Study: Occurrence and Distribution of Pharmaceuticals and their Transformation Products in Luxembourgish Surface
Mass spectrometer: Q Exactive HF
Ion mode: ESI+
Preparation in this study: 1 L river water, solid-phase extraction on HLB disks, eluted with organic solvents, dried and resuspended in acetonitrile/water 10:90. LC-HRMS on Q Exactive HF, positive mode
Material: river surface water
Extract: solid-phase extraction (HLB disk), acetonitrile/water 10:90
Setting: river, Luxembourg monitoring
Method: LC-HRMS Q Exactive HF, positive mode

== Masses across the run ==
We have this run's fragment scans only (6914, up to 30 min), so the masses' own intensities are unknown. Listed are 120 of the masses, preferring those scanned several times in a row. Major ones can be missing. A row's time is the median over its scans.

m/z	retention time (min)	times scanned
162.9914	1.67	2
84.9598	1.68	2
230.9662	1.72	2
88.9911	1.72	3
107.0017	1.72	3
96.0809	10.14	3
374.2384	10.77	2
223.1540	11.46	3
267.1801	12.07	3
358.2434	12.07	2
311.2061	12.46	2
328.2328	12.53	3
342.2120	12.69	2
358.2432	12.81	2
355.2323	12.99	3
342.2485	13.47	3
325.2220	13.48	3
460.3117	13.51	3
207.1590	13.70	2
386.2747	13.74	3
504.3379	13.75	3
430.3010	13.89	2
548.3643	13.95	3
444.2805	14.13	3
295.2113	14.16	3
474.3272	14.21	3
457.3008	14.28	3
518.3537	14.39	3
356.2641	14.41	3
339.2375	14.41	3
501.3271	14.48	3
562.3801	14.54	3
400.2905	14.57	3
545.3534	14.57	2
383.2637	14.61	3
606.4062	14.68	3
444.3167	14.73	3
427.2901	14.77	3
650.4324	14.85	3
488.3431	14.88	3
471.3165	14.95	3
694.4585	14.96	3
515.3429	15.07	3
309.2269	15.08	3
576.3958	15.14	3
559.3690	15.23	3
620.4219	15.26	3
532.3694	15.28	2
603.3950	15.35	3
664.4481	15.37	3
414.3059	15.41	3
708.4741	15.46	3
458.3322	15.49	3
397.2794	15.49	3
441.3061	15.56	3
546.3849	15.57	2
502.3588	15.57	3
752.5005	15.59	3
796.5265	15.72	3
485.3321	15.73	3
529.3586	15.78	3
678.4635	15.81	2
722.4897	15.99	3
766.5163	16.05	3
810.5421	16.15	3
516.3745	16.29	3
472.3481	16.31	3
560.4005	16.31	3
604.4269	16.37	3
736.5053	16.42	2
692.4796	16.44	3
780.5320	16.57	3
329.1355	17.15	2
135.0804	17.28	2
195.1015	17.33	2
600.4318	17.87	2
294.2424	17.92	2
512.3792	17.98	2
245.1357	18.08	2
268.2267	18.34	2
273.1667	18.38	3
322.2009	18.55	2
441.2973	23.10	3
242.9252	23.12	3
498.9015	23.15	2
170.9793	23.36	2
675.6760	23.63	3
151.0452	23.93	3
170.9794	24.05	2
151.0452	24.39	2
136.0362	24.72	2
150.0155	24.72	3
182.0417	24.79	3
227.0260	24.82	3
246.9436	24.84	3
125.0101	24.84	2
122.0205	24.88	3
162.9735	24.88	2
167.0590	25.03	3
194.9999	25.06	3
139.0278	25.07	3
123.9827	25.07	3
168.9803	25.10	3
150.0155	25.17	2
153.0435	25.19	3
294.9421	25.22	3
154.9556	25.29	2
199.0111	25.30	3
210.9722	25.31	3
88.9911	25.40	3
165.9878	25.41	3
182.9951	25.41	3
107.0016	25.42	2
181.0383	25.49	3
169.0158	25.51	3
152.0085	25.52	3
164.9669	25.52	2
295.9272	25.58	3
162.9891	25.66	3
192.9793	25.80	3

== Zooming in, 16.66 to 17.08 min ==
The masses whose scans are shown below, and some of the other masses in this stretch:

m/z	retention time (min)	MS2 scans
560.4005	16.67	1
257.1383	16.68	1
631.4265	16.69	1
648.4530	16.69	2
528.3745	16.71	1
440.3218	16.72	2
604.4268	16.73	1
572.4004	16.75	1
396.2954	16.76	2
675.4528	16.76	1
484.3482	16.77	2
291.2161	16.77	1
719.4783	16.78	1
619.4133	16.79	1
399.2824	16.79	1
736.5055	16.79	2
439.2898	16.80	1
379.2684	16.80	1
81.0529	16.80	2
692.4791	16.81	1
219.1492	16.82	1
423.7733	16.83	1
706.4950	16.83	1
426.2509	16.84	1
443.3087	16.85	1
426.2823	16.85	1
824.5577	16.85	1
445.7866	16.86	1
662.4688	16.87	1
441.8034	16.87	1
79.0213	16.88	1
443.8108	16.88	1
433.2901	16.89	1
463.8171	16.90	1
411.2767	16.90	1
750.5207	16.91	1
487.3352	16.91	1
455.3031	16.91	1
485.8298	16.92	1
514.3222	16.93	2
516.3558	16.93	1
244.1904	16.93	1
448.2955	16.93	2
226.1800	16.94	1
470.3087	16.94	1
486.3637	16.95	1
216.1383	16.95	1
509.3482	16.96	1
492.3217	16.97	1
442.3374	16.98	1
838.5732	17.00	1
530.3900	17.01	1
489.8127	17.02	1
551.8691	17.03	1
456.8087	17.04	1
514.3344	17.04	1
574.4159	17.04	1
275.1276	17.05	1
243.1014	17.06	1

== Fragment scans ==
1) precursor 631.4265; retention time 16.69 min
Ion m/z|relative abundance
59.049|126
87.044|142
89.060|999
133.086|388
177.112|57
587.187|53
[M+H]+ of C30H62O13; best candidate, uncertain: CCCCCCOCCOCCOCCOCCOCCOCCOCCOCCOCCOCCOCCOCCO. (p = 0.51). Class: Organooxygen compounds.
Peak assignments:
59.049 C3H7O+
87.044 C4H7O2+
89.060 C4H9O2+
133.086 C6H13O3+
177.112 C8H17O4+
Ranked candidates for C30H62O13 [M+H]+:
CCCCCCOCCOCCOCCOCCOCCOCCOCCOCCOCCOCCOCCOCCO, p=0.51
not listed, p=0.49

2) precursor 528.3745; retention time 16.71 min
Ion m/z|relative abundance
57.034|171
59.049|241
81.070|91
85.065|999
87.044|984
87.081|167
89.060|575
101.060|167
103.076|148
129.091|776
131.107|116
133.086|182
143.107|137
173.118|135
Ion C25H54NO10+, likely [M+NH4]+ of C25H50O10; structure open. (p = 0.96). Class: Organooxygen compounds.
Peak assignments:
57.034 C3H5O+
59.049 C3H7O+
81.070 C6H9+
85.065 C5H9O+
87.044 C4H7O2+
87.081 C5H11O+
89.060 C4H9O2+
101.060 C5H9O2+
103.076 C5H11O2+
129.091 C7H13O2+
131.107 C7H15O2+
133.086 C6H13O3+
143.107 C8H15O2+
173.118 C9H17O3+
Ranked candidates for C25H50O10 [M+NH4]+:
C=CCOCCOCCOCCOCCOCCOCCOCCOCCOCCOCCCC, p=0.21
not listed, p=0.79

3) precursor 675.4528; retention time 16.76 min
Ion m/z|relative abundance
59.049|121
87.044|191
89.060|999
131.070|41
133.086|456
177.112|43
Small ions: 89.060 C4H9O2+, 87.044 C4H7O2+, 59.049 C3H7O+. Formula candidates: C32H67O14+ 0.50. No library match.

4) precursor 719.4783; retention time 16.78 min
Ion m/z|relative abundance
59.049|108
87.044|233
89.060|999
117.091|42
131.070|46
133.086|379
Small ions: 133.086 C6H13O3+, 89.060 C4H9O2+, 87.044 C4H7O2+, 59.049 C3H7O+. Formula candidates: C34H71O15+ 0.50. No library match.

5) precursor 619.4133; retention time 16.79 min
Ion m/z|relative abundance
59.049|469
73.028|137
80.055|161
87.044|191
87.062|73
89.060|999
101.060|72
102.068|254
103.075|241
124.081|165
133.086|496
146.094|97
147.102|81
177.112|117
Ion C28H60NO13+, likely [M+NH4]+ of C28H56O13; structure open. What was isolated is the M+1 isotope of that ion. (p = 0.71)

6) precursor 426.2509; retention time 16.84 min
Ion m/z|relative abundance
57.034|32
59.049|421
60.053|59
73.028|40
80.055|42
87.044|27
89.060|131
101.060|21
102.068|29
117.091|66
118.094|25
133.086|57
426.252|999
Small ions: 117.091 C6H13O2+, 89.060 C4H9O2+, 87.044 C4H7O2+, 73.028 C3H5O2+, 59.049 C3H7O+, 57.034 C3H5O+. Formula candidates: C22H36NO7+ 0.11. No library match.

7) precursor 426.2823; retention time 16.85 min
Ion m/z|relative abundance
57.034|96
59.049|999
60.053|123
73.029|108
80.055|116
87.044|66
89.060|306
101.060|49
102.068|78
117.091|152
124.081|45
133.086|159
Small ions: 133.086 C6H13O3+, 117.091 C6H13O2+, 89.060 C4H9O2+, 87.044 C4H7O2+, 73.029 C3H5O2+, 59.049 C3H7O+, 57.034 C3H5O+. Formula: undetermined. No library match.

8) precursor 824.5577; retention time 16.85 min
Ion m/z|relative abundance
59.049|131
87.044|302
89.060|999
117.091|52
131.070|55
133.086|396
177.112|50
Small ions: 133.086 C6H13O3+, 131.070 C6H11O3+, 117.091 C6H13O2+, 89.060 C4H9O2+, 87.044 C4H7O2+, 59.049 C3H7O+. Formula: undetermined. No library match.

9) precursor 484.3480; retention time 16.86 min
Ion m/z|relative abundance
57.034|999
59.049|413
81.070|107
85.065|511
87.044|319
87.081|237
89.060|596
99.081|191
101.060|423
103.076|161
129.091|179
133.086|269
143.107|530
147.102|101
Small ions: 147.102 C7H15O3+, 143.107 C8H15O2+, 133.086 C6H13O3+, 103.076 C5H11O2+, 101.060 C5H9O2+, 99.081 C6H11O+, 89.060 C4H9O2+, 87.081 C5H11O+, 87.044 C4H7O2+, 85.065 C5H9O+, 81.070 C6H9+, 59.049 C3H7O+, 57.034 C3H5O+. Formula candidates: C23H50NO9+ 0.43. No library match.

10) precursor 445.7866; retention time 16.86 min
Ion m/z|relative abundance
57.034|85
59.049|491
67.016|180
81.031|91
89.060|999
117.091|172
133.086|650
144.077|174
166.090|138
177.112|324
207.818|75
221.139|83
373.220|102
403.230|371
Small ions: 133.086 C6H13O3+, 117.091 C6H13O2+, 89.060 C4H9O2+, 59.049 C3H7O+, 57.034 C3H5O+. Formula: undetermined. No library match.

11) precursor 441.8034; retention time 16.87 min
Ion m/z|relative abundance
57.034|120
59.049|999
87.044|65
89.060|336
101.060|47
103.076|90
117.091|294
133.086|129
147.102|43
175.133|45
Small ions: 133.086 C6H13O3+, 117.091 C6H13O2+, 103.076 C5H11O2+, 89.060 C4H9O2+, 87.044 C4H7O2+, 59.049 C3H7O+, 57.034 C3H5O+. Formula: undetermined. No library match.

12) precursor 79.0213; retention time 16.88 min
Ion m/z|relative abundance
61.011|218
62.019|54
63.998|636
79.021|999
Best structure, with high confidence: Dimethyl sulfoxide, C[S+](C)[O-] (C2H6OS, [M+H]+). (p = 0.90).
Peak assignments:
61.011 C2H5S+ (loss of H2O)
79.021 precursor
Ranked candidates for C2H6OS [M+H]+:
Dimethyl sulfoxide, C[S+](C)[O-], p=0.90
not listed, p=0.10

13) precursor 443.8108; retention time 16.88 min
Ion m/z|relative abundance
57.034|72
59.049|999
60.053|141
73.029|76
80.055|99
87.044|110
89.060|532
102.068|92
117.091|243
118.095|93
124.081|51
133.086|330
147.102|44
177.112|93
Small ions: 133.086 C6H13O3+, 117.091 C6H13O2+, 89.060 C4H9O2+, 87.044 C4H7O2+, 73.029 C3H5O2+, 59.049 C3H7O+, 57.034 C3H5O+. Formula: undetermined. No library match.

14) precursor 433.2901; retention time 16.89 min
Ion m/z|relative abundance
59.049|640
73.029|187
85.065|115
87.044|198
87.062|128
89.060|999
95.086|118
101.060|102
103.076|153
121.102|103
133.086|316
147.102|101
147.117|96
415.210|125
Small ions: 147.117 C11H15+, 147.102 C7H15O3+, 121.102 C9H13+, 103.076 C5H11O2+, 101.060 C5H9O2+, 95.086 C7H11+, 89.060 C4H9O2+, 87.044 C4H7O2+, 85.065 C5H9O+, 73.029 C3H5O2+, 59.049 C3H7O+. Formula candidates: C21H41N2O7+ 0.13. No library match.

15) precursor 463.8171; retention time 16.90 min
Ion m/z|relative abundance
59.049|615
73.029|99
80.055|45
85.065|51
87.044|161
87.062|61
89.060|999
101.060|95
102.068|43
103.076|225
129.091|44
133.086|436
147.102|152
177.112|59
Small ions: 147.102 C7H15O3+, 103.076 C5H11O2+, 101.060 C5H9O2+, 89.060 C4H9O2+, 87.044 C4H7O2+, 85.065 C5H9O+, 73.029 C3H5O2+, 59.049 C3H7O+. Formula: undetermined. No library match.

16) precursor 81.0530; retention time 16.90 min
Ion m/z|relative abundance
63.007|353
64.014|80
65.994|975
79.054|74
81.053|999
Ion formula probably C5H6N+. What was isolated is the M+1 isotope of that ion.

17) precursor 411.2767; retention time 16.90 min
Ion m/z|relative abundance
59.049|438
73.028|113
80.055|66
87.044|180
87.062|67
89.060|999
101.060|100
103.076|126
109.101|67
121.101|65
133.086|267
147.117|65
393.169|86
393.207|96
Small ions: 147.117 C11H15+, 133.086 C6H13O3+, 121.101 C9H13+, 109.101 C8H13+, 103.076 C5H11O2+, 101.060 C5H9O2+, 89.060 C4H9O2+, 87.044 C4H7O2+, 73.028 C3H5O2+, 59.049 C3H7O+. Formula: undetermined. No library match.

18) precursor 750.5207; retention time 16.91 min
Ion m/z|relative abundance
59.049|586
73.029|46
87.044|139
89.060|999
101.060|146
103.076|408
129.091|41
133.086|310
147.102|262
Small ions: 133.086 C6H13O3+, 103.076 C5H11O2+, 101.060 C5H9O2+, 89.060 C4H9O2+, 87.044 C4H7O2+, 59.049 C3H7O+. Formula: undetermined. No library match.

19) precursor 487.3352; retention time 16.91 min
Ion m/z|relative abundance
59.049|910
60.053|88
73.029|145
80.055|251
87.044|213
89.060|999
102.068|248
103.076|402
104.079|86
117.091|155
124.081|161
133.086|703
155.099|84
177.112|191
Small ions: 133.086 C6H13O3+, 117.091 C6H13O2+, 103.076 C5H11O2+, 89.060 C4H9O2+, 87.044 C4H7O2+, 73.029 C3H5O2+, 59.049 C3H7O+. Formula: undetermined. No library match.

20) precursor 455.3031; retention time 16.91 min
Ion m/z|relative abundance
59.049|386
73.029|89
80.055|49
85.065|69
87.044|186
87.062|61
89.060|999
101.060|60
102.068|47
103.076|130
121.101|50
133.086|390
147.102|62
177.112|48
Small ions: 147.102 C7H15O3+, 121.101 C9H13+, 103.076 C5H11O2+, 101.060 C5H9O2+, 89.060 C4H9O2+, 87.044 C4H7O2+, 73.029 C3H5O2+, 59.049 C3H7O+. Formula: undetermined. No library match.

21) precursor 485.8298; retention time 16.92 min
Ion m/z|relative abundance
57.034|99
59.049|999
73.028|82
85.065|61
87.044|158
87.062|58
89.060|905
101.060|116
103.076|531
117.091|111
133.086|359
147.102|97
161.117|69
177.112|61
Small ions: 133.086 C6H13O3+, 117.091 C6H13O2+, 103.076 C5H11O2+, 101.060 C5H9O2+, 89.060 C4H9O2+, 87.044 C4H7O2+, 85.065 C5H9O+, 73.028 C3H5O2+, 59.049 C3H7O+, 57.034 C3H5O+. Formula: undetermined. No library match.

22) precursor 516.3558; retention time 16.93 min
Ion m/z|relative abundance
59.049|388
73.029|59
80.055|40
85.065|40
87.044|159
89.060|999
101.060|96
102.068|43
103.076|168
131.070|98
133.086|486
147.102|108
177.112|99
Ion formula probably C24H54NO8S+. The call may need more than this one scan. (p = 0.59).
Peak assignments:
59.049 C3H7O+
73.029 C3H5O2+
85.065 C5H9O+
87.044 C4H7O2+
89.060 C4H9O2+
101.060 C5H9O2+
103.076 C5H11O2+
131.070 C6H11O3+
133.086 C6H13O3+
147.102 C7H15O3+
177.112 C8H17O4+

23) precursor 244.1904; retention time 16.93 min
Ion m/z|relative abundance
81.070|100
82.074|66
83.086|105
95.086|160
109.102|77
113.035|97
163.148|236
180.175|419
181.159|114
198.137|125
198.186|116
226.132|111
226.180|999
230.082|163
[M+H]+ of C13H25NO3; a weak lead is N-Undecanoylglycine, CCCCCCCCCCC(=O)NCC(=O)O or something close to it. (p = 0.52).
Peak assignments:
81.070 C6H9+
83.086 C6H11+
95.086 C7H11+
109.102 C8H13+
163.148 C12H19+
180.175 C12H22N+ (loss of CH2O2 + H2O)
181.159 C12H21O+ (loss of CH5NO2)
198.186 C12H24NO+ (loss of CH2O2)
226.180 C13H24NO2+ (loss of H2O)

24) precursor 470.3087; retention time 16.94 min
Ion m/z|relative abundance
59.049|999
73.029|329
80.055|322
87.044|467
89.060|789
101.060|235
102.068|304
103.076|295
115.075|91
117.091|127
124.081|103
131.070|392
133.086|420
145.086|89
Small ions: 145.086 C7H13O3+, 131.070 C6H11O3+, 103.076 C5H11O2+, 101.060 C5H9O2+, 89.060 C4H9O2+, 87.044 C4H7O2+, 73.029 C3H5O2+, 59.049 C3H7O+. Formula candidates: C23H45NNaO7+ 0.10. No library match.

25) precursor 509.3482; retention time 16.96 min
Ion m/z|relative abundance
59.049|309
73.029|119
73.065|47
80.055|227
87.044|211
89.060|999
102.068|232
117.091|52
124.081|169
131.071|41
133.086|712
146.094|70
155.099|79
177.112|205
Small ions: 133.086 C6H13O3+, 117.091 C6H13O2+, 89.060 C4H9O2+, 87.044 C4H7O2+, 73.029 C3H5O2+, 59.049 C3H7O+. Formula candidates: C29H49O7+ 0.47. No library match.

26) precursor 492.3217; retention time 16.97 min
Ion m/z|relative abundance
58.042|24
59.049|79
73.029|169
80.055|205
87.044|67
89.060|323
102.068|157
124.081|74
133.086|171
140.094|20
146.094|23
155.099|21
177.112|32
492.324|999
Small ions: 89.060 C4H9O2+, 87.044 C4H7O2+, 73.029 C3H5O2+, 59.049 C3H7O+. Formula: undetermined. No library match.

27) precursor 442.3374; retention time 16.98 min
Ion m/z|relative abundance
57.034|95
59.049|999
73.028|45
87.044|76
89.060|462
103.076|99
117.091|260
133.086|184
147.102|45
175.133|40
[M+NH4]+ of C21H44O8; best candidate, uncertain: PPG (7), CC(O)COC(C)COC(C)COC(C)COC(C)COC(C)COC(C)CO. (p = 0.50). Class: Organooxygen compounds.
Peak assignments:
57.034 C3H5O+
59.049 C3H7O+
73.028 C3H5O2+
87.044 C4H7O2+
89.060 C4H9O2+
103.076 C5H11O2+
117.091 C6H13O2+
133.086 C6H13O3+
147.102 C7H15O3+
175.133 C9H19O3+
Ranked candidates for C21H44O8 [M+NH4]+:
PPG (7), CC(O)COC(C)COC(C)COC(C)COC(C)COC(C)COC(C)CO, p=0.50
OCCCOCCCOCCCOCCCOCCCOCCCOCCCO, p=0.06
CC(C)OCC(C)OCC(C)OCC(C)OCC(C)OCCOCCOCCO (in silico), p=0.04
not listed, p=0.40

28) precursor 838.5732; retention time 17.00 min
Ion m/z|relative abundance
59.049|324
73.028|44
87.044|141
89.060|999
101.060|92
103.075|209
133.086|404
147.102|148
Small ions: 103.075 C5H11O2+, 101.060 C5H9O2+, 89.060 C4H9O2+, 87.044 C4H7O2+, 59.049 C3H7O+. Formula: undetermined. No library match.

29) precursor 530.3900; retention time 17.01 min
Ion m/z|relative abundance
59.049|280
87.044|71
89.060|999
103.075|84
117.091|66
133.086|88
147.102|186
Ion C25H56NO10+, likely [M+NH4]+ of C25H52O10; structure open. (p = 0.94).
Peak assignments:
59.049 C3H7O+
87.044 C4H7O2+
89.060 C4H9O2+
103.075 C5H11O2+
117.091 C6H13O2+
133.086 C6H13O3+
147.102 C7H15O3+
Ranked candidates for C25H52O10 [M+NH4]+:
CC(CO)OCC(C)OCC(C)OCC(C)OCC(C)OCC(C)OCC(C)OCCOCCO (in silico), p=0.08
COCC(O)COC(C)COC(C)COC(C)COC(C)COC(C)COC(C)COC(C)CO, p=0.03
not listed, p=0.89

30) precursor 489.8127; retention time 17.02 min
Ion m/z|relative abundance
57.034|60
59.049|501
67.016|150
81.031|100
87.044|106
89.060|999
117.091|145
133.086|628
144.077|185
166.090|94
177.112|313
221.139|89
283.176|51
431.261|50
Small ions: 133.086 C6H13O3+, 89.060 C4H9O2+, 87.044 C4H7O2+, 59.049 C3H7O+, 57.034 C3H5O+. Formula: undetermined. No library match.

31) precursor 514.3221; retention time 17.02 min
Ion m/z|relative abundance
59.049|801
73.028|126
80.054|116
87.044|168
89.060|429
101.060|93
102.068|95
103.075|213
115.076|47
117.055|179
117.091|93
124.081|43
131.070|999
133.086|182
Ion C23H48NO11+, likely [M+NH4]+ of C23H44O11; structure open. (p = 0.87).
Peak assignments:
59.049 C3H7O+
73.028 C3H5O2+
87.044 C4H7O2+
89.060 C4H9O2+
101.060 C5H9O2+
103.075 C5H11O2+
115.076 C6H11O2+
117.055 C5H9O3+
117.091 C6H13O2+
131.070 C6H11O3+
133.086 C6H13O3+

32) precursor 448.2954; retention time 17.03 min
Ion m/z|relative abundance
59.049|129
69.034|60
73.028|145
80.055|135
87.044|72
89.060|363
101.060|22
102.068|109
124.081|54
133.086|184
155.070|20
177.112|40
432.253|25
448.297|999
Small ions: 133.086 C6H13O3+, 89.060 C4H9O2+, 87.044 C4H7O2+, 73.028 C3H5O2+, 69.034 C4H5O+, 59.049 C3H7O+. Formula: undetermined. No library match.

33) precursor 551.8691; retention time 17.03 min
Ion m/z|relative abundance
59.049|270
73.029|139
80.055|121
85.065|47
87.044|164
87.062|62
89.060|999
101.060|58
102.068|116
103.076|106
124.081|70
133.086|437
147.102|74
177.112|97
Small ions: 147.102 C7H15O3+, 133.086 C6H13O3+, 103.076 C5H11O2+, 89.060 C4H9O2+, 87.044 C4H7O2+, 73.029 C3H5O2+, 59.049 C3H7O+. Formula: undetermined. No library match.

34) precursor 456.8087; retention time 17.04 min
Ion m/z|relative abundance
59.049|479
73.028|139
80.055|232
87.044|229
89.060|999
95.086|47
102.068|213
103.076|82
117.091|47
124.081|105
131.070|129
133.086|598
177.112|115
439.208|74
Small ions: 133.086 C6H13O3+, 103.076 C5H11O2+, 89.060 C4H9O2+, 87.044 C4H7O2+, 73.028 C3H5O2+, 59.049 C3H7O+. Formula: undetermined. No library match.

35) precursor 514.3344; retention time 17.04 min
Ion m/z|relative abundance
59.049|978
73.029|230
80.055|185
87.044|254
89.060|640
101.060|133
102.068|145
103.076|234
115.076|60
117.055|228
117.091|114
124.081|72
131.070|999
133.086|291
Small ions: 133.086 C6H13O3+, 131.070 C6H11O3+, 117.091 C6H13O2+, 117.055 C5H9O3+, 115.076 C6H11O2+, 103.076 C5H11O2+, 101.060 C5H9O2+, 89.060 C4H9O2+, 87.044 C4H7O2+, 73.029 C3H5O2+, 59.049 C3H7O+. Formula: undetermined. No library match.

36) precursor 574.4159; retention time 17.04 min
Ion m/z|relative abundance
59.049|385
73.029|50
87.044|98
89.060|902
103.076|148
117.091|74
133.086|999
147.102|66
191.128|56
Ion C27H60NO11+, likely [M+NH4]+ of C27H56O11; structure open. (p = 0.85). Class: Organooxygen compounds.
Peak assignments:
59.049 C3H7O+
73.029 C3H5O2+
87.044 C4H7O2+
89.060 C4H9O2+
103.076 C5H11O2+
117.091 C6H13O2+
133.086 C6H13O3+
147.102 C7H15O3+
191.128 C9H19O4+
Ranked candidates for C27H56O11 [M+NH4]+:
CC(CO)OCC(C)OCC(C)OCC(C)OCC(C)OCC(C)OCC(C)OCCOCCOCCO (in silico), p=0.14
not listed, p=0.86

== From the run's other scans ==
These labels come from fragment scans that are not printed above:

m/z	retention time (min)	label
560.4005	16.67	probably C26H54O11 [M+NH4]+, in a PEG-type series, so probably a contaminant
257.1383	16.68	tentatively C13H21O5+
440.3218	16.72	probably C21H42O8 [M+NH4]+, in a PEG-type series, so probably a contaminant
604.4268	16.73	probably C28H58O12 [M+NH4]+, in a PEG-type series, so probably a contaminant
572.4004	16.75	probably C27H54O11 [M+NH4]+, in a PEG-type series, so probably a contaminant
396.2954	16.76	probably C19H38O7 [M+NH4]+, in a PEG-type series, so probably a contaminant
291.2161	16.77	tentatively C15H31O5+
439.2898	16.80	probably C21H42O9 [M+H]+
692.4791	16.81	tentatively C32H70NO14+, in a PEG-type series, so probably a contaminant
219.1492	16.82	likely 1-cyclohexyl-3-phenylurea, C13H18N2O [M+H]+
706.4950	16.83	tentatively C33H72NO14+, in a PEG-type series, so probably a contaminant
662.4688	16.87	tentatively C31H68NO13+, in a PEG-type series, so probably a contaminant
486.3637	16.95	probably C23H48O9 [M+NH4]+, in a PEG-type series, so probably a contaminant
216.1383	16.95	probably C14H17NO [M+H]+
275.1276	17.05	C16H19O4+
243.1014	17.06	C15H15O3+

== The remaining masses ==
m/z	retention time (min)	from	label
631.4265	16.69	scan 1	tentatively CCCCCCOCCOCCOCCOCCOCCOCCOCCOCCOCCOCCOCCOCCO, C30H62O13 [M+H]+, usually a lab contaminant
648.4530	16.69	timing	probably [M+NH4]+ of the molecule that gives 631.4265 (tentatively CCCCCCOCCOCCOCCOCCOCCOCCOCCOCCOCCOCCOCCOCCO), usually a lab contaminant
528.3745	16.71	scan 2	probably C25H50O10 [M+NH4]+, in a PEG-type series, so probably a contaminant
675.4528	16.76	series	likely an ethoxylated polymer, in a series 44.026 Da apart in neutral mass
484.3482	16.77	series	likely an ethoxylated polymer, in a series 44.026 Da apart in neutral mass
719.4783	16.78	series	likely an ethoxylated polymer, in a series 44.026 Da apart in neutral mass
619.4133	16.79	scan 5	perhaps an isotope peak of C28H60NO13+
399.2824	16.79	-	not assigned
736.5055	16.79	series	likely an ethoxylated polymer, in a series 44.026 Da apart in neutral mass
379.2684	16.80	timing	probably [M+H]+ of the molecule that gives 396.2954 (C19H38O7), in a PEG-type series, so probably a contaminant
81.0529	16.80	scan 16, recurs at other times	perhaps an isotope peak of C5H6N+ (perhaps background, or a peak's tail)
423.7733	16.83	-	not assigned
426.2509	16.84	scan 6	not assigned
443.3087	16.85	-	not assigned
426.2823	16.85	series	likely an ethoxylated polymer, in a series 44.026 Da apart in neutral mass
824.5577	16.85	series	likely an ethoxylated polymer, in a series 44.026 Da apart in neutral mass
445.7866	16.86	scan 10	not assigned
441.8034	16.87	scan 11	not assigned
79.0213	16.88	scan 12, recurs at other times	Dimethyl sulfoxide, C2H6OS [M+H]+, usually a lab contaminant (perhaps background, or a peak's tail)
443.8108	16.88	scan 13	not assigned
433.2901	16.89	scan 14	not assigned
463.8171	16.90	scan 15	not assigned
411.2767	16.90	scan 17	not assigned
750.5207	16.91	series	likely an ethoxylated polymer, in a series 44.026 Da apart in neutral mass
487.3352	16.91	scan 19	not assigned
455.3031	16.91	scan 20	not assigned
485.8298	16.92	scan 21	not assigned
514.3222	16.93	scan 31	probably C23H44O11 [M+NH4]+
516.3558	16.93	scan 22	tentatively C24H54NO8S+
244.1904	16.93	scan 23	tentatively N-Undecanoylglycine or an isomer, C13H25NO3 [M+H]+
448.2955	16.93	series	likely an ethoxylated polymer, in a series 44.026 Da apart in neutral mass
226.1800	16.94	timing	probably [M+H-H2O]+ of the molecule that gives 244.1904 (tentatively N-Undecanoylglycine or an isomer)
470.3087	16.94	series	likely an ethoxylated polymer, in a series 44.026 Da apart in neutral mass
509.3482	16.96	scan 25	not assigned
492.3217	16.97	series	likely an ethoxylated polymer, in a series 44.026 Da apart in neutral mass
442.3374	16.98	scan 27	tentatively PPG (7), C21H44O8 [M+NH4]+, usually a lab contaminant
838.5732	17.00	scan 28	not assigned
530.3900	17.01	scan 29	probably C25H52O10 [M+NH4]+, in a PEG-type series, so probably a contaminant
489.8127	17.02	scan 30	not assigned
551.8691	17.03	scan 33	not assigned
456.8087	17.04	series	likely an ethoxylated polymer, in a series 44.026 Da apart in neutral mass
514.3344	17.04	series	likely an ethoxylated polymer, in a series 44.026 Da apart in neutral mass
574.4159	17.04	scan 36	probably C27H56O11 [M+NH4]+, in a PEG-type series, so probably a contaminant

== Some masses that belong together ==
- At 16.69 min, 2 masses probably come from one molecule, tentatively CCCCCCOCCOCCOCCOCCOCCOCCOCCOCCOCCOCCOCCOCCO (C30H62O13), usually a lab contaminant: 631.4265 [M+H]+ and 648.4530 [M+NH4]+.
- At 16.76 min, 2 masses probably come from one molecule, C19H38O7, in a PEG-type series, so probably a contaminant: 396.2954 [M+NH4]+ and 379.2684 [M+H]+.
- At 16.93 min, 2 masses probably come from one molecule, tentatively N-Undecanoylglycine or an isomer (C13H25NO3): 244.1904 [M+H]+ and 226.1800 [M+H-H2O]+.